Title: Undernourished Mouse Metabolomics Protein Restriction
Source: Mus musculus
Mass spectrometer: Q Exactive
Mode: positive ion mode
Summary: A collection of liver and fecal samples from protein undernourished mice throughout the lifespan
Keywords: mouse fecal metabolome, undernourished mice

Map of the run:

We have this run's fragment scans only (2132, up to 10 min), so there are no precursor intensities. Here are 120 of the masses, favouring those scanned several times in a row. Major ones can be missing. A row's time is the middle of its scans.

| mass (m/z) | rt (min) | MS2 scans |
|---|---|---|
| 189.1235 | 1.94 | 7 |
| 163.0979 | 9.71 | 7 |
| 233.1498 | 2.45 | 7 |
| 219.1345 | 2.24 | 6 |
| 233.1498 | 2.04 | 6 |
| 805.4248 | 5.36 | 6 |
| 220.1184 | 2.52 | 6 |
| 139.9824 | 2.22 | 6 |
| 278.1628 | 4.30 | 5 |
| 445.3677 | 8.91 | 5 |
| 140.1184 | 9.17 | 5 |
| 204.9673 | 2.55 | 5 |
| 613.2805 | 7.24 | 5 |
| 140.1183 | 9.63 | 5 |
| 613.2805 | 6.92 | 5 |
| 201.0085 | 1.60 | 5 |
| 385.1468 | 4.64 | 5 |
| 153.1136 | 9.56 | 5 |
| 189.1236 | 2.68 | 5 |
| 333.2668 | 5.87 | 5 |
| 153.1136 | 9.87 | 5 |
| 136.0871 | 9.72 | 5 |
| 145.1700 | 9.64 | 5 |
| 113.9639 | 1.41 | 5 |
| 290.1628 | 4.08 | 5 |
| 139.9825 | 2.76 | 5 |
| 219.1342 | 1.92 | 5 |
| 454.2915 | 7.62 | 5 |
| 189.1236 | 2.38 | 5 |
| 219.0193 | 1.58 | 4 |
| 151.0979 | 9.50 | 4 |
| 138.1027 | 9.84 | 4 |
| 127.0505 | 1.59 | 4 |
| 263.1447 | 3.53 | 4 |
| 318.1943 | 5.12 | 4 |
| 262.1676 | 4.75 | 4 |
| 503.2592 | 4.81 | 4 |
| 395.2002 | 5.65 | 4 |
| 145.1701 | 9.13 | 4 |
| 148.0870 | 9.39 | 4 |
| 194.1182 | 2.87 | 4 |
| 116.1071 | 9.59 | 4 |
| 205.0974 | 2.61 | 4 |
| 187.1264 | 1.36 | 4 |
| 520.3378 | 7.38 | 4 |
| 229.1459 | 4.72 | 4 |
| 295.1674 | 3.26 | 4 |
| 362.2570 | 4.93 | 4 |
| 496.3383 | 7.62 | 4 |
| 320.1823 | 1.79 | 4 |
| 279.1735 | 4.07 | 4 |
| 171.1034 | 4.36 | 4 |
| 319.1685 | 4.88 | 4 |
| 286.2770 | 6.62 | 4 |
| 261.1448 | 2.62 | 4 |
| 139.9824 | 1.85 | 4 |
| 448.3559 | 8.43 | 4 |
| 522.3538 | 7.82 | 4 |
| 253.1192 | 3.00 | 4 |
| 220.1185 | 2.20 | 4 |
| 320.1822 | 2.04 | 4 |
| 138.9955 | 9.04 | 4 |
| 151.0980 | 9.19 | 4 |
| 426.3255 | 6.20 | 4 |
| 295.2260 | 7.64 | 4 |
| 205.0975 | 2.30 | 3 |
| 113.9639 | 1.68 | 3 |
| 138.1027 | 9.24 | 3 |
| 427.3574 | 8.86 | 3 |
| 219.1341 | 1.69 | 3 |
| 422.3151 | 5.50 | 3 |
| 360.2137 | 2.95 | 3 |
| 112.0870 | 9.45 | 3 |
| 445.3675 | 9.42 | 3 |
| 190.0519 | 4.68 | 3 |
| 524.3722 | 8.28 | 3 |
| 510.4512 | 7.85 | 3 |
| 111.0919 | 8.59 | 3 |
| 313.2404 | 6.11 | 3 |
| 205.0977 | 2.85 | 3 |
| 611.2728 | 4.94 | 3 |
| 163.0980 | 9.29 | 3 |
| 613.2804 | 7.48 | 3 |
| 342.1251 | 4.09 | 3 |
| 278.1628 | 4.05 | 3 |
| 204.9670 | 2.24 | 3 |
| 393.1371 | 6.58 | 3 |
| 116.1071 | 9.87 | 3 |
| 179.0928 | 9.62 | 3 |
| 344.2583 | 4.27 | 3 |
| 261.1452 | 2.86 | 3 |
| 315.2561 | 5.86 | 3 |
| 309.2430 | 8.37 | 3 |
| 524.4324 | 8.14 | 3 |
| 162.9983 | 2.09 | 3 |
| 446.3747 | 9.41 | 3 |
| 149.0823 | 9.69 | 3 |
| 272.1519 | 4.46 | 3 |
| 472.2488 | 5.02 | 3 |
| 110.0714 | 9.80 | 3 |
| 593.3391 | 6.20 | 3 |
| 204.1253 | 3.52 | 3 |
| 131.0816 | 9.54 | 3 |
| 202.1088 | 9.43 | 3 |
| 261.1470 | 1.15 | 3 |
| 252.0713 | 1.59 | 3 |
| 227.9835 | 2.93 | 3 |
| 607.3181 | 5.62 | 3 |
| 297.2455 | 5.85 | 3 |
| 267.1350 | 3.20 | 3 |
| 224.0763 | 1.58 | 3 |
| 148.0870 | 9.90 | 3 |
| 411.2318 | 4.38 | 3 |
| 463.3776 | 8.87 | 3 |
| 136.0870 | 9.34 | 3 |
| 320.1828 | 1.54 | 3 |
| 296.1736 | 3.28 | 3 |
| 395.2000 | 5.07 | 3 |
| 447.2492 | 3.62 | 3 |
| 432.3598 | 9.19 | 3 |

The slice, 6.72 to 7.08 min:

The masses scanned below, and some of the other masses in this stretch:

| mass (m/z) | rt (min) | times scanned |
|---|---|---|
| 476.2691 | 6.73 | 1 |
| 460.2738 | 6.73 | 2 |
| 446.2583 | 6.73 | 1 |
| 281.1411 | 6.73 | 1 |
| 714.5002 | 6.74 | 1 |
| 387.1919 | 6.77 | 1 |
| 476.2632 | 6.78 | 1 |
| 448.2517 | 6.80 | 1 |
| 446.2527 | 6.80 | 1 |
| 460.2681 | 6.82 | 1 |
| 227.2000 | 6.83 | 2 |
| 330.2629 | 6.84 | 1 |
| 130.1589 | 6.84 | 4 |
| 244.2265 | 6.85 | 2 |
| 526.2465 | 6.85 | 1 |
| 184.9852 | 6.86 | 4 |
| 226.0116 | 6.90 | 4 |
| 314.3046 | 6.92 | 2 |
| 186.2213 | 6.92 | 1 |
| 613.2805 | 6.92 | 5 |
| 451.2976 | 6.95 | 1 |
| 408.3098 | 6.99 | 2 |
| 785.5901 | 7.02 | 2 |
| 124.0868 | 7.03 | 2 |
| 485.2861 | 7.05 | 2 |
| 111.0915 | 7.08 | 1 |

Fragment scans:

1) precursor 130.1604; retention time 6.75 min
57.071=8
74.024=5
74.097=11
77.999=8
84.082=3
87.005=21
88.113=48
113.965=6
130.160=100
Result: Ion formula C8H20N+; adduct and structure open. (p = 0.92). Likely class: Organonitrogen compounds. This scan alone may not settle the call.
Peaks:
m/z 57.071 C4H9+ (loss of C4H11N)
m/z 74.097 C4H12N+ (loss of C4H8)
m/z 88.113 C5H14N+ (loss of C3H6)
m/z 130.160 precursor

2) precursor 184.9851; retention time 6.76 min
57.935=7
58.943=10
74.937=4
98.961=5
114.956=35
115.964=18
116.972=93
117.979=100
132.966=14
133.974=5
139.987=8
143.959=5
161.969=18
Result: Likely inorganic or metal-containing ion. (p = 0.80)

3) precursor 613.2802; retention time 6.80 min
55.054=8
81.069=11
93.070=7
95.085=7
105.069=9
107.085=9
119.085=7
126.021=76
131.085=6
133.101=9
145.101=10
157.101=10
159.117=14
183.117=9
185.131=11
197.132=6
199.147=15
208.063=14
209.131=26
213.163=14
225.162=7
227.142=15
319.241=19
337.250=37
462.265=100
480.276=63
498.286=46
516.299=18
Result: Tentatively 3-Sulfocholyltaurine, CC(CCC(=O)NCCS(=O)(=O)O)C1CCC2C3C(O)CC4CC(OS(=O)(=O)O)CCC4(C)C3CC(O)C12C or a related isomer (C26H45NO10S2, [M+NH4]+). (p = 0.52). Likely class: Steroids and steroid derivatives.
Structure candidates for C26H45NO10S2 [M+NH4]+, most likely first:
3-Sulfocholyltaurine, CC(CCC(=O)NCCS(=O)(=O)O)C1CCC2C3C(O)CC4CC(OS(=O)(=O)O)CCC4(C)C3CC(O)C12C 26%
CC(CCC(=O)NCCS(=O)(=O)O)C1CCC2C3C(OS(=O)(=O)O)CC4CC(O)CCC4(C)C3CC(O)C12C 16%
not listed 58%
Peaks:
m/z 55.054 C4H7+
m/z 81.069 C6H9+
m/z 93.070 C7H9+
m/z 95.085 C7H11+
m/z 105.069 C8H9+
m/z 107.085 C8H11+
m/z 119.085 C9H11+
m/z 126.021 C2H8NO3S+
m/z 131.085 C10H11+
m/z 133.101 C10H13+
m/z 145.101 C11H13+
m/z 157.101 C12H13+
m/z 159.117 C12H15+
m/z 183.117 C14H15+
m/z 185.131 C14H17+
m/z 197.132 C15H17+
m/z 199.147 C15H19+
m/z 227.142 C16H19O+
m/z 516.299 C26H46NO7S+ (loss of H3NO3S)

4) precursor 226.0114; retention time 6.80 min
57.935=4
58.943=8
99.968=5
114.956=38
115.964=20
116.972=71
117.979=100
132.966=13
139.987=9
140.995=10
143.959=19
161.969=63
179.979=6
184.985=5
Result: Likely inorganic or metal-containing ion. (p = 0.80)

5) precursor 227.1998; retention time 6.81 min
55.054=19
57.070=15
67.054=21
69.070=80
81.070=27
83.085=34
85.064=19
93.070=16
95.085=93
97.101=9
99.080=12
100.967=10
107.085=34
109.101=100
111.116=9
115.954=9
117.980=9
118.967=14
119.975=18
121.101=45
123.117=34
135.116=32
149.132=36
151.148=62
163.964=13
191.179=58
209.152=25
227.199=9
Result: Ion C14H27O2+, likely [M+H]+ of C14H26O2; structure open. (p = 0.94).
Peaks:
m/z 55.054 C4H7+ (loss of C10H20O2)
m/z 57.070 C4H9+ (loss of C10H18O2)
m/z 67.054 C5H7+ (loss of C9H20O2)
m/z 69.070 C5H9+ (loss of C9H18O2)
m/z 81.070 C6H9+ (loss of C8H18O2)
m/z 83.085 C6H11+ (loss of C8H16O2)
m/z 85.064 C5H9O+ (loss of C9H18O)
m/z 93.070 C7H9+
m/z 95.085 C7H11+ (loss of C7H16O2)
m/z 97.101 C7H13+ (loss of C7H14O2)
m/z 99.080 C6H11O+ (loss of C8H16O)
m/z 107.085 C8H11+
m/z 109.101 C8H13+ (loss of C6H14O2)
m/z 111.116 C8H15+ (loss of C6H12O2)
m/z 121.101 C9H13+
m/z 123.117 C9H15+ (loss of C5H12O2)
m/z 149.132 C11H17+
m/z 151.148 C11H19+ (loss of C3H8O2)
m/z 191.179 C14H23+ (loss of 2 H2O)
m/z 227.199 precursor

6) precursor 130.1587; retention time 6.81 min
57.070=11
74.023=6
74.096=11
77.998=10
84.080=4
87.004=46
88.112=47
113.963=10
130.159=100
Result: Ion formula C8H20N+; adduct and structure open.

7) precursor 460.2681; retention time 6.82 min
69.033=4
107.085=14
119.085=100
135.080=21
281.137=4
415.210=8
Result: Best ion formula, uncertain: C26H38NO6+. This scan alone may not settle the call. (p = 0.66).
Peaks:
m/z 69.033 C4H5O+
m/z 107.085 C8H11+
m/z 119.085 C9H11+
m/z 135.080 C9H11O+
m/z 281.137 C15H21O5+ (loss of C11H17NO)
m/z 415.210 C24H31O6+ (loss of C2H7N)

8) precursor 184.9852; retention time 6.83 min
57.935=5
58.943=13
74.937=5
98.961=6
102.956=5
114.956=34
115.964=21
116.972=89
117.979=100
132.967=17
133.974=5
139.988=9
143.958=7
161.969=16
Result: Likely inorganic or metal-containing ion. (p = 0.80)

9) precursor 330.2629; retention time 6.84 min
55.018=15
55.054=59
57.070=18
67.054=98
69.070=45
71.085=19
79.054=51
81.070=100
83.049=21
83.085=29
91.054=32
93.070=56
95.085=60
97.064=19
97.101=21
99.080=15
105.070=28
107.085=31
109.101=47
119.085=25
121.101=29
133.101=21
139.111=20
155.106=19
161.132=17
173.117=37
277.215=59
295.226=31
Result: Ion C18H36NO4+, likely [M+NH4]+ of C18H32O4; structure open. This scan alone may not settle the call. (p = 0.83).
Peaks:
m/z 55.018 C3H3O+
m/z 55.054 C4H7+
m/z 57.070 C4H9+
m/z 67.054 C5H7+
m/z 69.070 C5H9+
m/z 71.085 C5H11+
m/z 79.054 C6H7+
m/z 81.070 C6H9+
m/z 83.049 C5H7O+
m/z 83.085 C6H11+
m/z 91.054 C7H7+
m/z 93.070 C7H9+
m/z 95.085 C7H11+
m/z 97.064 C6H9O+
m/z 97.101 C7H13+
m/z 99.080 C6H11O+
m/z 105.070 C8H9+
m/z 107.085 C8H11+
m/z 109.101 C8H13+
m/z 119.085 C9H11+
m/z 121.101 C9H13+
m/z 133.101 C10H13+
m/z 139.111 C9H15O+ (loss of C9H21NO3)
m/z 155.106 C9H15O2+ (loss of C9H21NO2)
m/z 161.132 C12H17+
m/z 173.117 C9H17O3+ (loss of C9H19NO)
m/z 277.215 C18H29O2+ (loss of 2 H2O + NH3)
m/z 295.226 C18H31O3+ (loss of H2O + NH3)

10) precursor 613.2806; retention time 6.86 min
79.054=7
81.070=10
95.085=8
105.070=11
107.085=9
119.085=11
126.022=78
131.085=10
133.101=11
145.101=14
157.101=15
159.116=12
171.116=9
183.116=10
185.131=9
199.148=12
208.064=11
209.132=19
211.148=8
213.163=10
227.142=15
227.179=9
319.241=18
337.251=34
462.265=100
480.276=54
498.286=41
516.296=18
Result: Tentatively 3-Sulfocholyltaurine, CC(CCC(=O)NCCS(=O)(=O)O)C1CCC2C3C(O)CC4CC(OS(=O)(=O)O)CCC4(C)C3CC(O)C12C or a related isomer (C26H45NO10S2, [M+NH4]+). (p = 0.52). Likely class: Steroids and steroid derivatives.
Structure candidates for C26H45NO10S2 [M+NH4]+, most likely first:
3-Sulfocholyltaurine, CC(CCC(=O)NCCS(=O)(=O)O)C1CCC2C3C(O)CC4CC(OS(=O)(=O)O)CCC4(C)C3CC(O)C12C 26%
CC(CCC(=O)NCCS(=O)(=O)O)C1CCC2C3C(OS(=O)(=O)O)CC4CC(O)CCC4(C)C3CC(O)C12C 16%
not listed 58%
Peaks:
m/z 79.054 C6H7+
m/z 81.070 C6H9+
m/z 95.085 C7H11+
m/z 105.070 C8H9+
m/z 107.085 C8H11+
m/z 119.085 C9H11+
m/z 126.022 C2H8NO3S+
m/z 131.085 C10H11+
m/z 133.101 C10H13+
m/z 145.101 C11H13+
m/z 157.101 C12H13+
m/z 159.116 C12H15+
m/z 171.116 C13H15+
m/z 183.116 C14H15+
m/z 185.131 C14H17+
m/z 199.148 C15H19+
m/z 208.064 C7H14NO4S+
m/z 211.148 C16H19+
m/z 213.163 C16H21+
m/z 227.179 C17H23+
m/z 516.296 C26H46NO7S+ (loss of H3NO3S)

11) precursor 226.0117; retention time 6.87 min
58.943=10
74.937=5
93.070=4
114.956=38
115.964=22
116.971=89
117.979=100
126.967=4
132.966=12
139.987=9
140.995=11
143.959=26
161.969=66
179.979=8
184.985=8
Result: Likely inorganic or metal-containing ion. (p = 0.80)

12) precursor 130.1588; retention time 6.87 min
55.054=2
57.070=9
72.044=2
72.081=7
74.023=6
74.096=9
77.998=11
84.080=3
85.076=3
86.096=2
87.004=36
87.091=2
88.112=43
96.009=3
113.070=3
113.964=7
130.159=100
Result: Ion formula C8H20N+; adduct and structure open. (p = 0.96). Likely class: Organonitrogen compounds.
Peaks:
m/z 55.054 C4H7+
m/z 57.070 C4H9+ (loss of C4H11N)
m/z 72.081 C4H10N+ (loss of C4H10)
m/z 74.096 C4H12N+ (loss of C4H8)
m/z 86.096 C5H12N+ (loss of C3H8)
m/z 88.112 C5H14N+ (loss of C3H6)
m/z 130.159 precursor

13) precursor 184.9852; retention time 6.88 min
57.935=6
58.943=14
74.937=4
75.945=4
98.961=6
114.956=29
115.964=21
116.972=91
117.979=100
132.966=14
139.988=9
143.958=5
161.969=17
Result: Likely inorganic or metal-containing ion. (p = 0.80)

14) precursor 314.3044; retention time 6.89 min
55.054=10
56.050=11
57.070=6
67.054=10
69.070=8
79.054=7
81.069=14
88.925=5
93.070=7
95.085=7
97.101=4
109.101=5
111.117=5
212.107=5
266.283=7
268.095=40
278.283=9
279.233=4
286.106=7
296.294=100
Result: Best ion formula, uncertain: C19H40NO2+. This scan alone may not settle the call. (p = 0.67).
Peaks:
m/z 55.054 C4H7+
m/z 56.050 C3H6N+
m/z 57.070 C4H9+
m/z 67.054 C5H7+
m/z 69.070 C5H9+
m/z 79.054 C6H7+
m/z 81.069 C6H9+
m/z 93.070 C7H9+
m/z 95.085 C7H11+
m/z 97.101 C7H13+
m/z 109.101 C8H13+
m/z 111.117 C8H15+
m/z 266.283 C18H36N+ (loss of CH4O2)
m/z 278.283 C19H36N+ (loss of 2 H2O)
m/z 296.294 C19H38NO+ (loss of H2O)

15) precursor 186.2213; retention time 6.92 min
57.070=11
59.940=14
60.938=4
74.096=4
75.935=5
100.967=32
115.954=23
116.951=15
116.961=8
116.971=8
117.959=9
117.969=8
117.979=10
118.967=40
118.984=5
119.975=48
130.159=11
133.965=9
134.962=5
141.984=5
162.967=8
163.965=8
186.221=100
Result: Best ion formula, uncertain: C12H28N+. This scan alone may not settle the call. Much of the strong signal is not assigned to this ion.

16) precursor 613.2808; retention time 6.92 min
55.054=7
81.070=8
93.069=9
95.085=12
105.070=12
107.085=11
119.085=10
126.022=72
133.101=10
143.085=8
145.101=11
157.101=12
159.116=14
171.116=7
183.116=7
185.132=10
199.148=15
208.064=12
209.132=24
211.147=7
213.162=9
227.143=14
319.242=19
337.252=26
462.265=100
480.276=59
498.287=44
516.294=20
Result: Tentatively 3-Sulfocholyltaurine, CC(CCC(=O)NCCS(=O)(=O)O)C1CCC2C3C(O)CC4CC(OS(=O)(=O)O)CCC4(C)C3CC(O)C12C or a related isomer (C26H45NO10S2, [M+NH4]+). (p = 0.52). Likely class: Steroids and steroid derivatives.
Structure candidates for C26H45NO10S2 [M+NH4]+, most likely first:
3-Sulfocholyltaurine, CC(CCC(=O)NCCS(=O)(=O)O)C1CCC2C3C(O)CC4CC(OS(=O)(=O)O)CCC4(C)C3CC(O)C12C 26%
CC(CCC(=O)NCCS(=O)(=O)O)C1CCC2C3C(OS(=O)(=O)O)CC4CC(O)CCC4(C)C3CC(O)C12C 16%
not listed 58%
Peaks:
m/z 55.054 C4H7+
m/z 81.070 C6H9+
m/z 93.069 C7H9+
m/z 95.085 C7H11+
m/z 105.070 C8H9+
m/z 107.085 C8H11+
m/z 119.085 C9H11+
m/z 126.022 C2H8NO3S+
m/z 133.101 C10H13+
m/z 143.085 C11H11+
m/z 145.101 C11H13+
m/z 157.101 C12H13+
m/z 159.116 C12H15+
m/z 171.116 C13H15+
m/z 183.116 C14H15+
m/z 185.132 C14H17+
m/z 199.148 C15H19+
m/z 208.064 C7H14NO4S+
m/z 227.143 C16H19O+

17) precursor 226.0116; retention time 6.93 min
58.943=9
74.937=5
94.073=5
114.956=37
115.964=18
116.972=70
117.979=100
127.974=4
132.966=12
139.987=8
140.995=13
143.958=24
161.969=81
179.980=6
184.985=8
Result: Likely inorganic or metal-containing ion. (p = 0.80)

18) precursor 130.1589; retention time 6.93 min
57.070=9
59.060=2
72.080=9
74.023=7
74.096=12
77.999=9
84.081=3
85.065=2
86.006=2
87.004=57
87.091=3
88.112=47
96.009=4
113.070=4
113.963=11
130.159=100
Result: Ion formula C8H20N+; adduct and structure open.

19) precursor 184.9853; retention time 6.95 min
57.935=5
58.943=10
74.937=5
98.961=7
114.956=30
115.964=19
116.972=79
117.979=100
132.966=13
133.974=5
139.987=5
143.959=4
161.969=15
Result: Likely inorganic or metal-containing ion. (p = 0.80)

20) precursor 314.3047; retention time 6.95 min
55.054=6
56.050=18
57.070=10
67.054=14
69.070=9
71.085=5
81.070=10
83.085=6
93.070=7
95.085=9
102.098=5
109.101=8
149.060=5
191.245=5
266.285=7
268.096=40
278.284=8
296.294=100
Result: Best ion formula, uncertain: C19H40NO2+. This scan alone may not settle the call. (p = 0.67).
Peaks:
m/z 55.054 C4H7+
m/z 56.050 C3H6N+
m/z 57.070 C4H9+
m/z 67.054 C5H7+
m/z 69.070 C5H9+
m/z 71.085 C5H11+
m/z 81.070 C6H9+
m/z 83.085 C6H11+
m/z 93.070 C7H9+
m/z 95.085 C7H11+
m/z 109.101 C8H13+
m/z 266.285 C18H36N+ (loss of CH4O2)
m/z 278.284 C19H36N+ (loss of 2 H2O)
m/z 296.294 C19H38NO+ (loss of H2O)

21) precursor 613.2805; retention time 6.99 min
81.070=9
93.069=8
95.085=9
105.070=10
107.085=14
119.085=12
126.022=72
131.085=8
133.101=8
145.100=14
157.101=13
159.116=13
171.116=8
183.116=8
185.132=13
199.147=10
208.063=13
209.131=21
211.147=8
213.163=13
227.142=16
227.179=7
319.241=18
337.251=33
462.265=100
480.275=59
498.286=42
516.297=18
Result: Tentatively 3-Sulfocholyltaurine, CC(CCC(=O)NCCS(=O)(=O)O)C1CCC2C3C(O)CC4CC(OS(=O)(=O)O)CCC4(C)C3CC(O)C12C or a related isomer (C26H45NO10S2, [M+NH4]+). (p = 0.52). Likely class: Steroids and steroid derivatives.
Structure candidates for C26H45NO10S2 [M+NH4]+, most likely first:
3-Sulfocholyltaurine, CC(CCC(=O)NCCS(=O)(=O)O)C1CCC2C3C(O)CC4CC(OS(=O)(=O)O)CCC4(C)C3CC(O)C12C 26%
CC(CCC(=O)NCCS(=O)(=O)O)C1CCC2C3C(OS(=O)(=O)O)CC4CC(O)CCC4(C)C3CC(O)C12C 16%
not listed 58%
Peaks:
m/z 81.070 C6H9+
m/z 93.069 C7H9+
m/z 95.085 C7H11+
m/z 105.070 C8H9+
m/z 107.085 C8H11+
m/z 119.085 C9H11+
m/z 126.022 C2H8NO3S+
m/z 131.085 C10H11+
m/z 133.101 C10H13+
m/z 145.100 C11H13+
m/z 157.101 C12H13+
m/z 159.116 C12H15+
m/z 171.116 C13H15+
m/z 183.116 C14H15+
m/z 185.132 C14H17+
m/z 199.147 C15H19+
m/z 211.147 C16H19+
m/z 213.163 C16H21+
m/z 227.179 C17H23+
m/z 516.297 C26H46NO7S+ (loss of H3NO3S)

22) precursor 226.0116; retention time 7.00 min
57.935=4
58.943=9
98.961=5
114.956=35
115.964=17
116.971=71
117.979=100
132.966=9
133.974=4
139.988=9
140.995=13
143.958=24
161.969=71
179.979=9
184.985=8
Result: Likely inorganic or metal-containing ion. (p = 0.80)

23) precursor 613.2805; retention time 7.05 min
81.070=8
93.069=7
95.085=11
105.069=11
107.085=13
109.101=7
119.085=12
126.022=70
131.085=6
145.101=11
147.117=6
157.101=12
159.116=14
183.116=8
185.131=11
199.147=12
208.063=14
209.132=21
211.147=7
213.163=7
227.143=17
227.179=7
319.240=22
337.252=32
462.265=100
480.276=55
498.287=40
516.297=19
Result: Tentatively 3-Sulfocholyltaurine, CC(CCC(=O)NCCS(=O)(=O)O)C1CCC2C3C(O)CC4CC(OS(=O)(=O)O)CCC4(C)C3CC(O)C12C or a related isomer (C26H45NO10S2, [M+NH4]+). (p = 0.52). Likely class: Steroids and steroid derivatives.
Structure candidates for C26H45NO10S2 [M+NH4]+, most likely first:
3-Sulfocholyltaurine, CC(CCC(=O)NCCS(=O)(=O)O)C1CCC2C3C(O)CC4CC(OS(=O)(=O)O)CCC4(C)C3CC(O)C12C 26%
CC(CCC(=O)NCCS(=O)(=O)O)C1CCC2C3C(OS(=O)(=O)O)CC4CC(O)CCC4(C)C3CC(O)C12C 16%
not listed 58%
Peaks:
m/z 81.070 C6H9+
m/z 93.069 C7H9+
m/z 95.085 C7H11+
m/z 105.069 C8H9+
m/z 107.085 C8H11+
m/z 109.101 C8H13+
m/z 119.085 C9H11+
m/z 126.022 C2H8NO3S+
m/z 131.085 C10H11+
m/z 145.101 C11H13+
m/z 147.117 C11H15+
m/z 157.101 C12H13+
m/z 159.116 C12H15+
m/z 183.116 C14H15+
m/z 185.131 C14H17+
m/z 199.147 C15H19+
m/z 211.147 C16H19+
m/z 213.163 C16H21+
m/z 227.143 C16H19O+
m/z 227.179 C17H23+
m/z 516.297 C26H46NO7S+ (loss of H3NO3S)

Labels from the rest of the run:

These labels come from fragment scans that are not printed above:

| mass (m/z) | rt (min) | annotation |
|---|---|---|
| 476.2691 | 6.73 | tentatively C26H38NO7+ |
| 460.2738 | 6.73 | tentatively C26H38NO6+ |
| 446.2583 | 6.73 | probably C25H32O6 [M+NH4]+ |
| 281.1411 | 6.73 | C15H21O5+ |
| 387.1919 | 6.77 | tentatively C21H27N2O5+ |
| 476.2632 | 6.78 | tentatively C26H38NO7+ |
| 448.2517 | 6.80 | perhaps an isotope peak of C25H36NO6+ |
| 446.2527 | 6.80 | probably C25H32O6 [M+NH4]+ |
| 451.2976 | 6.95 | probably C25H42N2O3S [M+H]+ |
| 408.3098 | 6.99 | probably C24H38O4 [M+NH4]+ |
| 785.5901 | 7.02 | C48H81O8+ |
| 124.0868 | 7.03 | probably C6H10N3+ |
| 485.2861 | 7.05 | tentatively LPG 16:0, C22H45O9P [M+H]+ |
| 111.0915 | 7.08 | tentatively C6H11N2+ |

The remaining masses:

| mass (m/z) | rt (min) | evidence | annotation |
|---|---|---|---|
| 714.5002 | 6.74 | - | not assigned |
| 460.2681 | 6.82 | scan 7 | tentatively C26H38NO6+ |
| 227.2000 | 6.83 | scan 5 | probably C14H26O2 [M+H]+ |
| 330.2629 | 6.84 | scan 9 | probably C18H32O4 [M+NH4]+ |
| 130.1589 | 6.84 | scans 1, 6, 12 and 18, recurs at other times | probably C8H20N+ (perhaps background, or a peak's tail) |
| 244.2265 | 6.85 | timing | probably [M+NH4]+ of the molecule that gives 227.2000 (C14H26O2) |
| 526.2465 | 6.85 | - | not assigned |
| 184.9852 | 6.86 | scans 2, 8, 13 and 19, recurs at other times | probably an inorganic or metal-containing ion (perhaps background, or a peak's tail) |
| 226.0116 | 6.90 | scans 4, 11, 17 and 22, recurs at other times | probably an inorganic or metal-containing ion (perhaps background, or a peak's tail) |
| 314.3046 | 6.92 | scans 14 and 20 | tentatively C19H40NO2+ |
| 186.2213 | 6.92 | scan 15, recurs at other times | tentatively C12H28N+ (the spectrum may be mixed) (perhaps background, or a peak's tail) |
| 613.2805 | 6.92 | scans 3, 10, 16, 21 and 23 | tentatively 3-Sulfocholyltaurine or an isomer, C26H45NO10S2 [M+NH4]+ |

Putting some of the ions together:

- At 6.83 min, 2 masses probably come from one molecule, C14H26O2: 227.2000 [M+H]+ and 244.2265 [M+NH4]+.